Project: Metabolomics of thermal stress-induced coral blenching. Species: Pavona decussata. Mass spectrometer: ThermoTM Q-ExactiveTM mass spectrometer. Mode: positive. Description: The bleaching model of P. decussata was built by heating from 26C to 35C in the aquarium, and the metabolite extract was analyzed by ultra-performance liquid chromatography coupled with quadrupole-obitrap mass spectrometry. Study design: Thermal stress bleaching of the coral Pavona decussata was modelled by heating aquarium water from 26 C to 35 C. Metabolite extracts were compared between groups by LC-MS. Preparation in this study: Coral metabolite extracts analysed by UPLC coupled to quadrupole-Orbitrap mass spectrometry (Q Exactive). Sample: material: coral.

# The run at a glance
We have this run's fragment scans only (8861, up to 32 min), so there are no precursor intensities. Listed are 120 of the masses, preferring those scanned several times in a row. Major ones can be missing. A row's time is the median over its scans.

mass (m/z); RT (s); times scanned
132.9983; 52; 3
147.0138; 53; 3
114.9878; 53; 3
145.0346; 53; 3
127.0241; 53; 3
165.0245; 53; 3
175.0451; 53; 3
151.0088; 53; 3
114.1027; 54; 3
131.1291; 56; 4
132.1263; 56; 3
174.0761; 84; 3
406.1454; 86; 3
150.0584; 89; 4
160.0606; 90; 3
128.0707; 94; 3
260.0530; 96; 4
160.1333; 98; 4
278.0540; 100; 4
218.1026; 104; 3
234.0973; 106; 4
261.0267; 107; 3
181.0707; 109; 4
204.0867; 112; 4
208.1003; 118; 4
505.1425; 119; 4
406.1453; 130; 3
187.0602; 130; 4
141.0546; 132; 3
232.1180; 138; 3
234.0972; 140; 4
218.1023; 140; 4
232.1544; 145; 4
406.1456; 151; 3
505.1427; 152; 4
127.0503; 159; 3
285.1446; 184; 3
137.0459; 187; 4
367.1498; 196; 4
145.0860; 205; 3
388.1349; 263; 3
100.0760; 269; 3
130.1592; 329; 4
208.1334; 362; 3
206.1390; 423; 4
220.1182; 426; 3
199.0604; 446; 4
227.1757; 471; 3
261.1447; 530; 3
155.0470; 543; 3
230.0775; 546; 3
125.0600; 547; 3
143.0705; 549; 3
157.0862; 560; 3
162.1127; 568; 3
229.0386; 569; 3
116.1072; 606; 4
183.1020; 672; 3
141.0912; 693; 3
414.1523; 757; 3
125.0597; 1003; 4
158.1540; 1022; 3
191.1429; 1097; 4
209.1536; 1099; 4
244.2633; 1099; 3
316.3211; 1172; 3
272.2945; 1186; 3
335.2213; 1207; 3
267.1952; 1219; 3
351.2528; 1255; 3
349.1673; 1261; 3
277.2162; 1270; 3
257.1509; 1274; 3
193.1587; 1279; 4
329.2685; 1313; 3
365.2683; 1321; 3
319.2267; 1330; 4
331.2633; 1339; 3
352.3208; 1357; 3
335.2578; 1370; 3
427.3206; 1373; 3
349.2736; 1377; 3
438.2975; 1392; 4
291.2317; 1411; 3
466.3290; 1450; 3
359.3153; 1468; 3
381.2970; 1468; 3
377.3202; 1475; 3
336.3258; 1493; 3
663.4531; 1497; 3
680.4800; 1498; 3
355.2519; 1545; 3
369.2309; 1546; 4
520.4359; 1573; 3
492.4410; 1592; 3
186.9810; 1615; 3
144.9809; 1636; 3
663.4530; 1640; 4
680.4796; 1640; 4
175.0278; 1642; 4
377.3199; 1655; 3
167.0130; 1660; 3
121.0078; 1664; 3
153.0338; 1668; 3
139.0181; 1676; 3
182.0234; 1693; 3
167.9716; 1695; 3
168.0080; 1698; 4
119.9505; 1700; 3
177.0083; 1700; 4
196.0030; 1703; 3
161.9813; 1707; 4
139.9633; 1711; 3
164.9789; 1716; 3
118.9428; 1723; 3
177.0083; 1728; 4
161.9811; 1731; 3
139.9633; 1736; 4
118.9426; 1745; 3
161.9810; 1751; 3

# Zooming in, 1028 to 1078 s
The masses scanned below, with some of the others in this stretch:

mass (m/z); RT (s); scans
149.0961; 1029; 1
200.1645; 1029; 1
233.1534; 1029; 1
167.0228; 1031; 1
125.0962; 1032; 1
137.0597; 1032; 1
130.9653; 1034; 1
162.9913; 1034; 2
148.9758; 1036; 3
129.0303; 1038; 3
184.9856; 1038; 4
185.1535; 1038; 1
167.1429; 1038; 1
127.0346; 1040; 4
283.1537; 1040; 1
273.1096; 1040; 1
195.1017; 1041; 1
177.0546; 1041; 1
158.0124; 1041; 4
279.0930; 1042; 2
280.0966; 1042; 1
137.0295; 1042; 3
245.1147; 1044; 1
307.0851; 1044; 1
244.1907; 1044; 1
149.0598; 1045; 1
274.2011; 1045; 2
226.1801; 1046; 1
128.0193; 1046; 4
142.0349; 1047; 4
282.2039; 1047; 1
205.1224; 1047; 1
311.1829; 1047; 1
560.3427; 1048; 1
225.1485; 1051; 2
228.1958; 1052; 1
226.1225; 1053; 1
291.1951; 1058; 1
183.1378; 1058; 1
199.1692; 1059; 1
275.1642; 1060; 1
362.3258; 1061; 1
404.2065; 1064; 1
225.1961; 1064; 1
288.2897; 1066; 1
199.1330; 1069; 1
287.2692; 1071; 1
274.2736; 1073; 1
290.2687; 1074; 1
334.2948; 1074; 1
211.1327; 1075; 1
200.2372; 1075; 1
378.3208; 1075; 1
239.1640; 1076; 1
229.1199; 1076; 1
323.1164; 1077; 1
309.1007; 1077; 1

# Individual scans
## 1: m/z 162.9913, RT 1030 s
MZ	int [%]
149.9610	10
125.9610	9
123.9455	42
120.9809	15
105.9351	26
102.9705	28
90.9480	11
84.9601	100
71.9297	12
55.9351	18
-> Reads as inorganic or metal-containing ion. Estimated probability 0.80.

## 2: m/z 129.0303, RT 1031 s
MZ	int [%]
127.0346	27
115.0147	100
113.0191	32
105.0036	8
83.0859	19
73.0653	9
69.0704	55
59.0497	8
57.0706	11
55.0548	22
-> Formula: undetermined. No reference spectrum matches.

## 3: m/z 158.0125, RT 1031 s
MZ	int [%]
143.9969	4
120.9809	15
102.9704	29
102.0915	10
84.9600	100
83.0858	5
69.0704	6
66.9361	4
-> Likely calcium adduct ion: CaC4H8NO3+. Estimated probability 0.67.

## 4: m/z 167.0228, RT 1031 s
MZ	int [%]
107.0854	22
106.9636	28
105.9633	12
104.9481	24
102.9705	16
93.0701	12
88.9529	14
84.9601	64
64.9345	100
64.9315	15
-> Reads as inorganic or metal-containing ion. Estimated probability 0.65.

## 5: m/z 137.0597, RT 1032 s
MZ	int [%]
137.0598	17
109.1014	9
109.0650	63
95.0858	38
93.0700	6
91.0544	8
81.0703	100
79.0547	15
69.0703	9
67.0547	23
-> Composition C8H9O2+; not identified further. Estimated probability 1.00.
Peak assignments: 67.0547 = C5H7+ (loss of C3H2O2) | 79.0547 = C6H7+ (loss of C2H2O2) | 81.0703 = C6H9+ (loss of C2O2) | 91.0544 = C7H7+ (loss of CH2O2) | 93.0700 = C7H9+ (loss of CO2) | 109.0650 = C7H9O+ (loss of CO) | 137.0598 = C8H9O2+ (precursor)

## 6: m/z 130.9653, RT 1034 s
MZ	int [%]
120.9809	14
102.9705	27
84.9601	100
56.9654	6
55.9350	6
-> Reads as inorganic or metal-containing ion. Estimated probability 0.80.

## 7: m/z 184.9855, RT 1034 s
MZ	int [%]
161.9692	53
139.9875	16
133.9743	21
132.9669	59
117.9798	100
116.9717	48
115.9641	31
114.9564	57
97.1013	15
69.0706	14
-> Reads as inorganic or metal-containing ion. Estimated probability 0.80.

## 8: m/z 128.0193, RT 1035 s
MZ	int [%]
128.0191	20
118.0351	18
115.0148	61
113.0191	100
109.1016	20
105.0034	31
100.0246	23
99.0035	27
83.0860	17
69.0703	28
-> Precursor loses CO to 100.0246. Formula: undetermined. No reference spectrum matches.

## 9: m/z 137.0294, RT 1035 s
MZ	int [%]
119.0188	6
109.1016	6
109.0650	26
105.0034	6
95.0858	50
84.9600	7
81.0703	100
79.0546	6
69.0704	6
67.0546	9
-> Formula: undetermined. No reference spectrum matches.

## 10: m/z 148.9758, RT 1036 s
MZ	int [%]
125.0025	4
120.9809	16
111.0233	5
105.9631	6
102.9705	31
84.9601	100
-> Precursor loses CO to 120.9809, CH2O2 to 102.9705, CH2O2 + H2O to 84.9601. Formula: undetermined. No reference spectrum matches.

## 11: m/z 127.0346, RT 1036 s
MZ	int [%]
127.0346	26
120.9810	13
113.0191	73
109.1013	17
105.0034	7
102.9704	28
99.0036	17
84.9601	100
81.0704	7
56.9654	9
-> Precursor loses C2H4 to 99.0036. Formula: undetermined. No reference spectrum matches.

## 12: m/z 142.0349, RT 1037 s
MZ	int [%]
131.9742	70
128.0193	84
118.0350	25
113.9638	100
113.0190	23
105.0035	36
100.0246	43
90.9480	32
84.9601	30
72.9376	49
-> Precursor loses C2H2O to 100.0246. Formula: undetermined. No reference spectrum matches.

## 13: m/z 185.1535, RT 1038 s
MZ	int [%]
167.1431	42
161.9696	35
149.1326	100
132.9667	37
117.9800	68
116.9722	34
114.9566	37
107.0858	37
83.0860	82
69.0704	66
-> C11H21O2+; most likely C11H20O2 as [M+H]+. No structure assigned. Estimated probability 0.94.
Peak assignments: 69.0704 = C5H9+ | 83.0860 = C6H11+ | 107.0858 = C8H11+ | 149.1326 = C11H17+ (loss of 2 H2O) | 167.1431 = C11H19O+ (loss of H2O)

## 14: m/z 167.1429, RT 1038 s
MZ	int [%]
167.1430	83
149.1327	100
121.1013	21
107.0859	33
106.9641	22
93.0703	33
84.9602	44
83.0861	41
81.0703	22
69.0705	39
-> Elutes with scan 13, and together they fit one molecule, C11H20O2, as [M+H]+ there and [M+H-H2O]+ here. So this ion is probably C11H19O+.
Peak assignments: 69.0705 = C5H9+ (loss of C6H10O) | 81.0703 = C6H9+ (loss of C5H10O) | 83.0861 = C6H11+ (loss of C5H8O) | 93.0703 = C7H9+ (loss of C4H10O) | 107.0859 = C8H11+ (loss of C3H8O) | 121.1013 = C9H13+ (loss of C2H6O) | 149.1327 = C11H17+ (loss of H2O) | 167.1430 = C11H19O+ (precursor)

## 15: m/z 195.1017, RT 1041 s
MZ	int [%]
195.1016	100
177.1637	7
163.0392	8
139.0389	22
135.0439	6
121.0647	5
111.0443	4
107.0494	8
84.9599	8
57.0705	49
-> C11H15O3+; most likely C11H14O3 as [M+H]+. No structure assigned. Estimated probability 0.96.
Peak assignments: 57.0705 = C4H9+ | 107.0494 = C7H7O+ (loss of C4H8O2) | 111.0443 = C6H7O2+ (loss of C5H8O) | 121.0647 = C8H9O+ (loss of C3H6O2) | 135.0439 = C8H7O2+ (loss of C3H8O) | 139.0389 = C7H7O3+ (loss of C4H8) | 195.1016 = C11H15O3+ (precursor)

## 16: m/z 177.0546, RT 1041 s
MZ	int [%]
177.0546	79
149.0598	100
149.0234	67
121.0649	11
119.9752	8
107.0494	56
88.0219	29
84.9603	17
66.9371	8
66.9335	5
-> Composition C10H9O3+; not identified further. Estimated probability 0.99.
Peak assignments: 107.0494 = C7H7O+ (loss of C3H2O2) | 121.0649 = C8H9O+ (loss of C2O2) | 149.0234 = C8H5O3+ (loss of C2H4) | 149.0598 = C9H9O2+ (loss of CO) | 177.0546 = C10H9O3+ (precursor)

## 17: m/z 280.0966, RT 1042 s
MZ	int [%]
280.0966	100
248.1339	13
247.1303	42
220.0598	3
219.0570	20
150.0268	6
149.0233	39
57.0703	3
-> Composition C18H16OP+; not identified further. What was isolated is the M+1 isotope of that ion.

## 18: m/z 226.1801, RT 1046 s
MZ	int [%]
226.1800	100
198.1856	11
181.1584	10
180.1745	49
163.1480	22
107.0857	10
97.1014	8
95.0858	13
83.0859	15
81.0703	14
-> Composition C13H24NO2+; not identified further. Estimated probability 1.00.
Peak assignments: 81.0703 = C6H9+ | 83.0859 = C6H11+ | 95.0858 = C7H11+ | 97.1014 = C7H13+ | 107.0857 = C8H11+ | 163.1480 = C12H19+ (loss of CH5NO2) | 180.1745 = C12H22N+ (loss of CH2O2) | 181.1584 = C12H21O+ (loss of CH3NO) | 198.1856 = C12H24NO+ (loss of CO) | 226.1800 = C13H24NO2+ (precursor)

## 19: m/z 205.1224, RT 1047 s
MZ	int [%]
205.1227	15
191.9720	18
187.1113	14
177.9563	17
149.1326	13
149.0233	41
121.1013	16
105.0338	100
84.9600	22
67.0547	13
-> Composition C13H17O2+; not identified further. Estimated probability 0.96.
Peak assignments: 67.0547 = C5H7+ | 105.0338 = C7H5O+ | 121.1013 = C9H13+ (loss of C4H4O2) | 149.1326 = C11H17+ (loss of C2O2) | 187.1113 = C13H15O+ (loss of H2O) | 205.1227 = C13H17O2+ (precursor)

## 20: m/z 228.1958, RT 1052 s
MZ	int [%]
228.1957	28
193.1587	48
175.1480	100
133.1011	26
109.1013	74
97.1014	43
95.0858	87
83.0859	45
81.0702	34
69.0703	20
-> Composition C13H26NO2+; not identified further. Estimated probability 1.00. Class: Fatty Acyls.
Peak assignments: 69.0703 = C5H9+ | 81.0702 = C6H9+ | 83.0859 = C6H11+ | 95.0858 = C7H11+ | 97.1014 = C7H13+ | 109.1013 = C8H13+ | 133.1011 = C10H13+ | 175.1480 = C13H19+ (loss of 2 H2O + NH3) | 193.1587 = C13H21O+ (loss of H2O + NH3) | 228.1957 = C13H26NO2+ (precursor)

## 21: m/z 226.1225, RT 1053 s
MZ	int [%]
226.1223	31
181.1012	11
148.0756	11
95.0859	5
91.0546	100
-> C15H16NO+; most likely C15H15NO as [M+H]+. No structure assigned. Estimated probability 0.99.
Possible structures for C15H15NO [M+H]+ (probability): N,N-dibenzylformamide, O=CN(Cc1ccccc1)Cc1ccccc1, p=35% | N-Benzyl-2-phenylacetamide, O=C(Cc1ccccc1)NCc1ccccc1, p=12% | other, p=53%
Peak assignments: 91.0546 = C7H7+ | 95.0859 = C7H11+ | 148.0756 = C9H10NO+ (loss of C6H6) | 181.1012 = C14H13+ (loss of CH3NO) | 226.1223 = C15H16NO+ (precursor)

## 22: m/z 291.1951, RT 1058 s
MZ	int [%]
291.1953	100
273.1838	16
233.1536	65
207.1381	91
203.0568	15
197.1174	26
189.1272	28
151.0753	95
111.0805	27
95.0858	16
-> Composition C18H27O3+; not identified further. Estimated probability 0.99.
Peak assignments: 95.0858 = C7H11+ | 111.0805 = C7H11O+ | 151.0753 = C9H11O2+ | 189.1272 = C13H17O+ | 197.1174 = C11H17O3+ (loss of C7H10) | 207.1381 = C13H19O2+ (loss of C5H8O) | 233.1536 = C15H21O2+ (loss of C3H6O) | 291.1953 = C18H27O3+ (precursor)

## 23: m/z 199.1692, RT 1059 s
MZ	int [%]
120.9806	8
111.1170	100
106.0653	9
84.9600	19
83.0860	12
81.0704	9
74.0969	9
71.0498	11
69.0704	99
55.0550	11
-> Composition C12H23O2+; not identified further. Estimated probability 1.00.
Possible structures (probability): CC(C)C(=O)OCC(C)(C)C(O)C(C)C as [M+H-H2O]+, p=16% | (1-hydroxy-2,2,4-trimethylpentan-3-yl) 2-methylpropanoate, CC(C)C(=O)OC(C(C)C)C(C)(C)CO as [M+H-H2O]+, p=7% | [(Z)-oct-5-enyl] 2-methylpropanoate, CCC=CCCCCOC(=O)C(C)C as [M+H]+, p=4% | other, p=73%
Peak assignments: 55.0550 = C4H7+ | 69.0704 = C5H9+ | 71.0498 = C4H7O+ | 81.0704 = C6H9+ | 83.0860 = C6H11+ | 111.1170 = C8H15+ (loss of C4H8O2)

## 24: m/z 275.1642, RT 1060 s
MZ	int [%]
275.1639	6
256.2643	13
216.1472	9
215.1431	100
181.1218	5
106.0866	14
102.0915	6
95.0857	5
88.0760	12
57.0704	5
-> C17H23O3+; most likely C17H22O3 as [M+H]+. No structure assigned. Estimated probability 0.90.
Peak assignments: 57.0704 = C4H9+ | 95.0857 = C7H11+ | 181.1218 = C11H17O2+ (loss of C6H6O) | 215.1431 = C15H19O+ (loss of C2H4O2) | 275.1639 = C17H23O3+ (precursor)

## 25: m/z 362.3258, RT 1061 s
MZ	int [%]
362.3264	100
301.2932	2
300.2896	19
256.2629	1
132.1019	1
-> Composition C20H44NO4+; not identified further. Estimated probability 0.97.
Possible structures for C20H43NO4 [M+H]+ (probability): CCCCCCCCCCCCN(CCOCCO)CCOCCO, p=46% | other, p=54%
Peak assignments: 132.1019 = C6H14NO2+ | 256.2629 = C16H34NO+ | 300.2896 = C18H38NO2+ (loss of C2H6O2) | 362.3264 = C20H44NO4+ (precursor)

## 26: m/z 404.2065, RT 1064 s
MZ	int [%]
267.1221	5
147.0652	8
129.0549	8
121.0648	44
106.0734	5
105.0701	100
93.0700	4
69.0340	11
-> C22H30NO6+; most likely C22H26O6 as [M+NH4]+. No structure assigned. Estimated probability 0.98.
Possible structures for C22H26O6 [M+NH4]+ (probability): Cc1ccc(C2OC3COC(c4ccc(C)cc4)OC3C(C(O)CO)O2)cc1, p=47% | Cc1ccc(C2OCC(C(O)C(O)C3COC(c4ccc(C)cc4)O3)O2)cc1, p=9% | Cc1ccccc1C1OC2COC(c3ccccc3C)OC2C(C(O)CO)O1, p=4% | Cc1ccc(C2OCC(C3OC(c4ccc(C)cc4)OC3C(O)CO)O2)cc1, p=3% | other, p=37%
Peak assignments: 69.0340 = C4H5O+ | 93.0700 = C7H9+ | 105.0701 = C8H9+ | 121.0648 = C8H9O+ | 129.0549 = C6H9O3+ | 147.0652 = C6H11O4+ | 267.1221 = C14H19O5+

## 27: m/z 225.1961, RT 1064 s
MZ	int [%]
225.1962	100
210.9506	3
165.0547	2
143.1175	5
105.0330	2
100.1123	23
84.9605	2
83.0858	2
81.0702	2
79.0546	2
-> [M+H]+ of C13H24N2O: Dicyclohexylurea, O=C(NC1CCCCC1)NC1CCCCC1. Estimated probability 0.94.
Possible structures for C13H24N2O [M+H]+ (probability): Dicyclohexylurea, O=C(NC1CCCCC1)NC1CCCCC1, p=94% | other, p=6%
Peak assignments: 79.0546 = C6H7+ | 81.0702 = C6H9+ | 83.0858 = C6H11+ from *C1CCCCC1 | 100.1123 = C6H14N+ from *NC1CCCCC1 | 105.0330 = C7H5O+ | 143.1175 = C7H15N2O+ from *NC(=O)NC1CCCCC1 | 225.1962 = C13H25N2O+ (precursor)

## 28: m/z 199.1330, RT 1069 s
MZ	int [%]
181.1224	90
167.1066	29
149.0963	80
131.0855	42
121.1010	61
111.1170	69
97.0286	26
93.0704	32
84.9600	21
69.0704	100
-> Composition C11H19O3+; not identified further. Estimated probability 1.00.
Peak assignments: 69.0704 = C5H9+ | 93.0704 = C7H9+ | 97.0286 = C5H5O2+ | 111.1170 = C8H15+ (loss of C3H4O3) | 121.1010 = C9H13+ (loss of C2H6O3) | 131.0855 = C10H11+ | 149.0963 = C10H13O+ | 167.1066 = C10H15O2+ (loss of CH4O) | 181.1224 = C11H17O2+ (loss of H2O)

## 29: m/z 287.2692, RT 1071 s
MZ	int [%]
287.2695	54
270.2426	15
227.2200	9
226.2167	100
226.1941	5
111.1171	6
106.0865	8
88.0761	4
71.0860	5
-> Composition C16H35N2O2+; not identified further. Estimated probability 1.00.
Peak assignments: 71.0860 = C5H11+ | 88.0761 = C4H10NO+ | 106.0865 = C4H12NO2+ | 111.1171 = C8H15+ | 226.2167 = C14H28NO+ (loss of C2H7NO) | 270.2426 = C16H32NO2+ (loss of NH3) | 287.2695 = C16H35N2O2+ (precursor)

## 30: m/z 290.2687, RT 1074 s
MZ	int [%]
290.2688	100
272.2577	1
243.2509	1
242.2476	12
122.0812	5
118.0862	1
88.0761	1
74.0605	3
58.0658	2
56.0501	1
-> C16H36NO3+; most likely C16H35NO3 as [M+H]+. No structure assigned. Estimated probability 0.90. Class: Organonitrogen compounds.
Possible structures for C16H35NO3 [M+H]+ (probability): N,N-bis(2-hydroxyethyl)dodecan-1-amine oxide, CCCCCCCCCCCC[N+]([O-])(CCO)CCO, p=49% | other, p=51%
Peak assignments: 56.0501 = C3H6N+ | 58.0658 = C3H8N+ | 74.0605 = C3H8NO+ | 88.0761 = C4H10NO+ | 118.0862 = C5H12NO2+ | 122.0812 = C4H12NO3+ | 242.2476 = C15H32NO+ (loss of CH4O2) | 290.2688 = C16H36NO3+ (precursor)

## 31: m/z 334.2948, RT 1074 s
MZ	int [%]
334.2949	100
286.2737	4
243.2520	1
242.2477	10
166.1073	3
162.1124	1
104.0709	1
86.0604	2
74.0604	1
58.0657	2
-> Composition C18H40NO4+; not identified further. Estimated probability 0.99. Class: Organonitrogen compounds.
Peak assignments: 58.0657 = C3H8N+ | 74.0604 = C3H8NO+ | 86.0604 = C4H8NO+ | 104.0709 = C4H10NO2+ | 162.1124 = C7H16NO3+ | 166.1073 = C6H16NO4+ | 242.2477 = C15H32NO+ (loss of C3H8O3) | 286.2737 = C17H36NO2+ (loss of CH4O2) | 334.2949 = C18H40NO4+ (precursor)

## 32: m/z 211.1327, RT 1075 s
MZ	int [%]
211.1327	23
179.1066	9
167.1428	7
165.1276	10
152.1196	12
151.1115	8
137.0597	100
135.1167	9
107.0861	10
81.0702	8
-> Composition C12H19O3+; not identified further. Estimated probability 1.00.
Peak assignments: 81.0702 = C6H9+ | 107.0861 = C8H11+ | 135.1167 = C10H15+ (loss of C2H4O3) | 137.0597 = C8H9O2+ (loss of C4H10O) | 151.1115 = C10H15O+ (loss of C2H4O2) | 165.1276 = C11H17O+ (loss of CH2O2) | 167.1428 = C11H19O+ (loss of CO2) | 179.1066 = C11H15O2+ (loss of CH4O) | 211.1327 = C12H19O3+ (precursor)

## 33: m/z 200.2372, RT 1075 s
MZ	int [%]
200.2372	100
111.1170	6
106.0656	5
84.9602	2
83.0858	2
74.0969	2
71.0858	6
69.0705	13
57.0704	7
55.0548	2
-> Composition C13H30N+; not identified further. Estimated probability 1.00. Class: Organonitrogen compounds.
Peak assignments: 55.0548 = C4H7+ | 57.0704 = C4H9+ | 69.0705 = C5H9+ | 71.0858 = C5H11+ | 74.0969 = C4H12N+ | 83.0858 = C6H11+ | 200.2372 = C13H30N+ (precursor)

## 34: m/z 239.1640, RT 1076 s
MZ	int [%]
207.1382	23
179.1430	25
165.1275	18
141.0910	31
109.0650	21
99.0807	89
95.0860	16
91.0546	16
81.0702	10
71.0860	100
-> Composition C14H23O3+; not identified further. Estimated probability 0.98.
Peak assignments: 71.0860 = C5H11+ | 81.0702 = C6H9+ | 91.0546 = C7H7+ | 95.0860 = C7H11+ | 99.0807 = C6H11O+ | 109.0650 = C7H9O+ | 141.0910 = C8H13O2+ (loss of C6H10O) | 165.1275 = C11H17O+ (loss of C3H6O2) | 179.1430 = C12H19O+ (loss of C2H4O2) | 207.1382 = C13H19O2+ (loss of CH4O)

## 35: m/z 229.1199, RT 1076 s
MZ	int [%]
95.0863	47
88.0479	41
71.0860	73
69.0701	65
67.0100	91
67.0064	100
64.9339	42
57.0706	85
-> Composition C13H18NaO2+; not identified further. This ion alone may not settle the call.

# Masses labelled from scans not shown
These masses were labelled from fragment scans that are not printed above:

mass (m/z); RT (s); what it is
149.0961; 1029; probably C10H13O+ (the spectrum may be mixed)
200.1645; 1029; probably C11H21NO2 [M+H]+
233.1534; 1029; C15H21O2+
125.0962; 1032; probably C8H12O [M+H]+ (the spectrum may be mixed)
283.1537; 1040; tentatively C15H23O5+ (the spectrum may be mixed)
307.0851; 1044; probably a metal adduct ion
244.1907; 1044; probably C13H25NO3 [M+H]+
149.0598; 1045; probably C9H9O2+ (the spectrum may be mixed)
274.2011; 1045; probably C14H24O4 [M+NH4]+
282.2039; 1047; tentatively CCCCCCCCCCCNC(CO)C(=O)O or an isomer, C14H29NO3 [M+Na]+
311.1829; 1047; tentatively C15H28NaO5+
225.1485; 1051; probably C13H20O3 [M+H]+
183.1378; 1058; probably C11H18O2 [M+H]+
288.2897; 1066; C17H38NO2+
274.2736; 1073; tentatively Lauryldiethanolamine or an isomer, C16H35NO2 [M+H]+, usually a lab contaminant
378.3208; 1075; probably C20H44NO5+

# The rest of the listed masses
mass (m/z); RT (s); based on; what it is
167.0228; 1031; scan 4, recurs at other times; probably an inorganic or metal-containing ion (perhaps background, or a peak's tail)
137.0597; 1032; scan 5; C8H9O2+
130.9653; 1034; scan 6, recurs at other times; probably an inorganic or metal-containing ion (perhaps background, or a peak's tail)
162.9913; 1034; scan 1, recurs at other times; probably an inorganic or metal-containing ion (perhaps background, or a peak's tail)
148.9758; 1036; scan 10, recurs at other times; unlabelled (perhaps background, or a peak's tail)
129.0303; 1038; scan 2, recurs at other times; unlabelled (perhaps background, or a peak's tail)
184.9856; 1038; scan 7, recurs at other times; probably an inorganic or metal-containing ion (perhaps background, or a peak's tail)
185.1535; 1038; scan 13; probably C11H20O2 [M+H]+
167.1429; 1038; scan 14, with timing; probably [M+H-H2O]+ of the molecule that gives 185.1535 (C11H20O2)
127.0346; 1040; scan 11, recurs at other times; unlabelled (perhaps background, or a peak's tail)
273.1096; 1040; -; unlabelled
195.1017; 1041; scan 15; probably C11H14O3 [M+H]+
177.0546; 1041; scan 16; C10H9O3+
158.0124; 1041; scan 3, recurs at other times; probably a calcium adduct ion (perhaps background, or a peak's tail)
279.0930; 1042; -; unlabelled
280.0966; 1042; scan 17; perhaps an isotope peak of C18H16OP+
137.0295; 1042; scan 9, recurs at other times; unlabelled (perhaps background, or a peak's tail)
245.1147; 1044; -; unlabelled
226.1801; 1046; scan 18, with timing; probably [M+H-H2O]+ of the molecule that gives 244.1907 (C13H25NO3)
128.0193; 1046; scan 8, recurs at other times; unlabelled (perhaps background, or a peak's tail)
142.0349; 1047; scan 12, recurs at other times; unlabelled (perhaps background, or a peak's tail)
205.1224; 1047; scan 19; C13H17O2+
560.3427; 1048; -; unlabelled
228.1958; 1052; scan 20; C13H26NO2+
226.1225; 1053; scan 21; probably C15H15NO [M+H]+
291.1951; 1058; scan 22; C18H27O3+
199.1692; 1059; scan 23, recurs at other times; C12H23O2+ (perhaps background, or a peak's tail)
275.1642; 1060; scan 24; probably C17H22O3 [M+H]+
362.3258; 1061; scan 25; C20H44NO4+
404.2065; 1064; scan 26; probably C22H26O6 [M+NH4]+
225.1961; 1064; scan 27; Dicyclohexylurea, C13H24N2O [M+H]+, usually a lab contaminant
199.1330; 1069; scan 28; C11H19O3+
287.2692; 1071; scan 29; C16H35N2O2+
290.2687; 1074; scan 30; probably C16H35NO3 [M+H]+
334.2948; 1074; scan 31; C18H40NO4+
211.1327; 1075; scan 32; C12H19O3+
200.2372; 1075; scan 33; C13H30N+
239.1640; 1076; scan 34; C14H23O3+
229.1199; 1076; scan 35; probably C13H18NaO2+
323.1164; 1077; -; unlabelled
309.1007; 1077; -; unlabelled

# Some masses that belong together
- At 1038 s, 2 masses probably come from one molecule, C11H20O2: 185.1535 [M+H]+ and 167.1429 [M+H-H2O]+.
- At 1044 s, 2 masses probably come from one molecule, C13H25NO3: 244.1907 [M+H]+ and 226.1801 [M+H-H2O]+.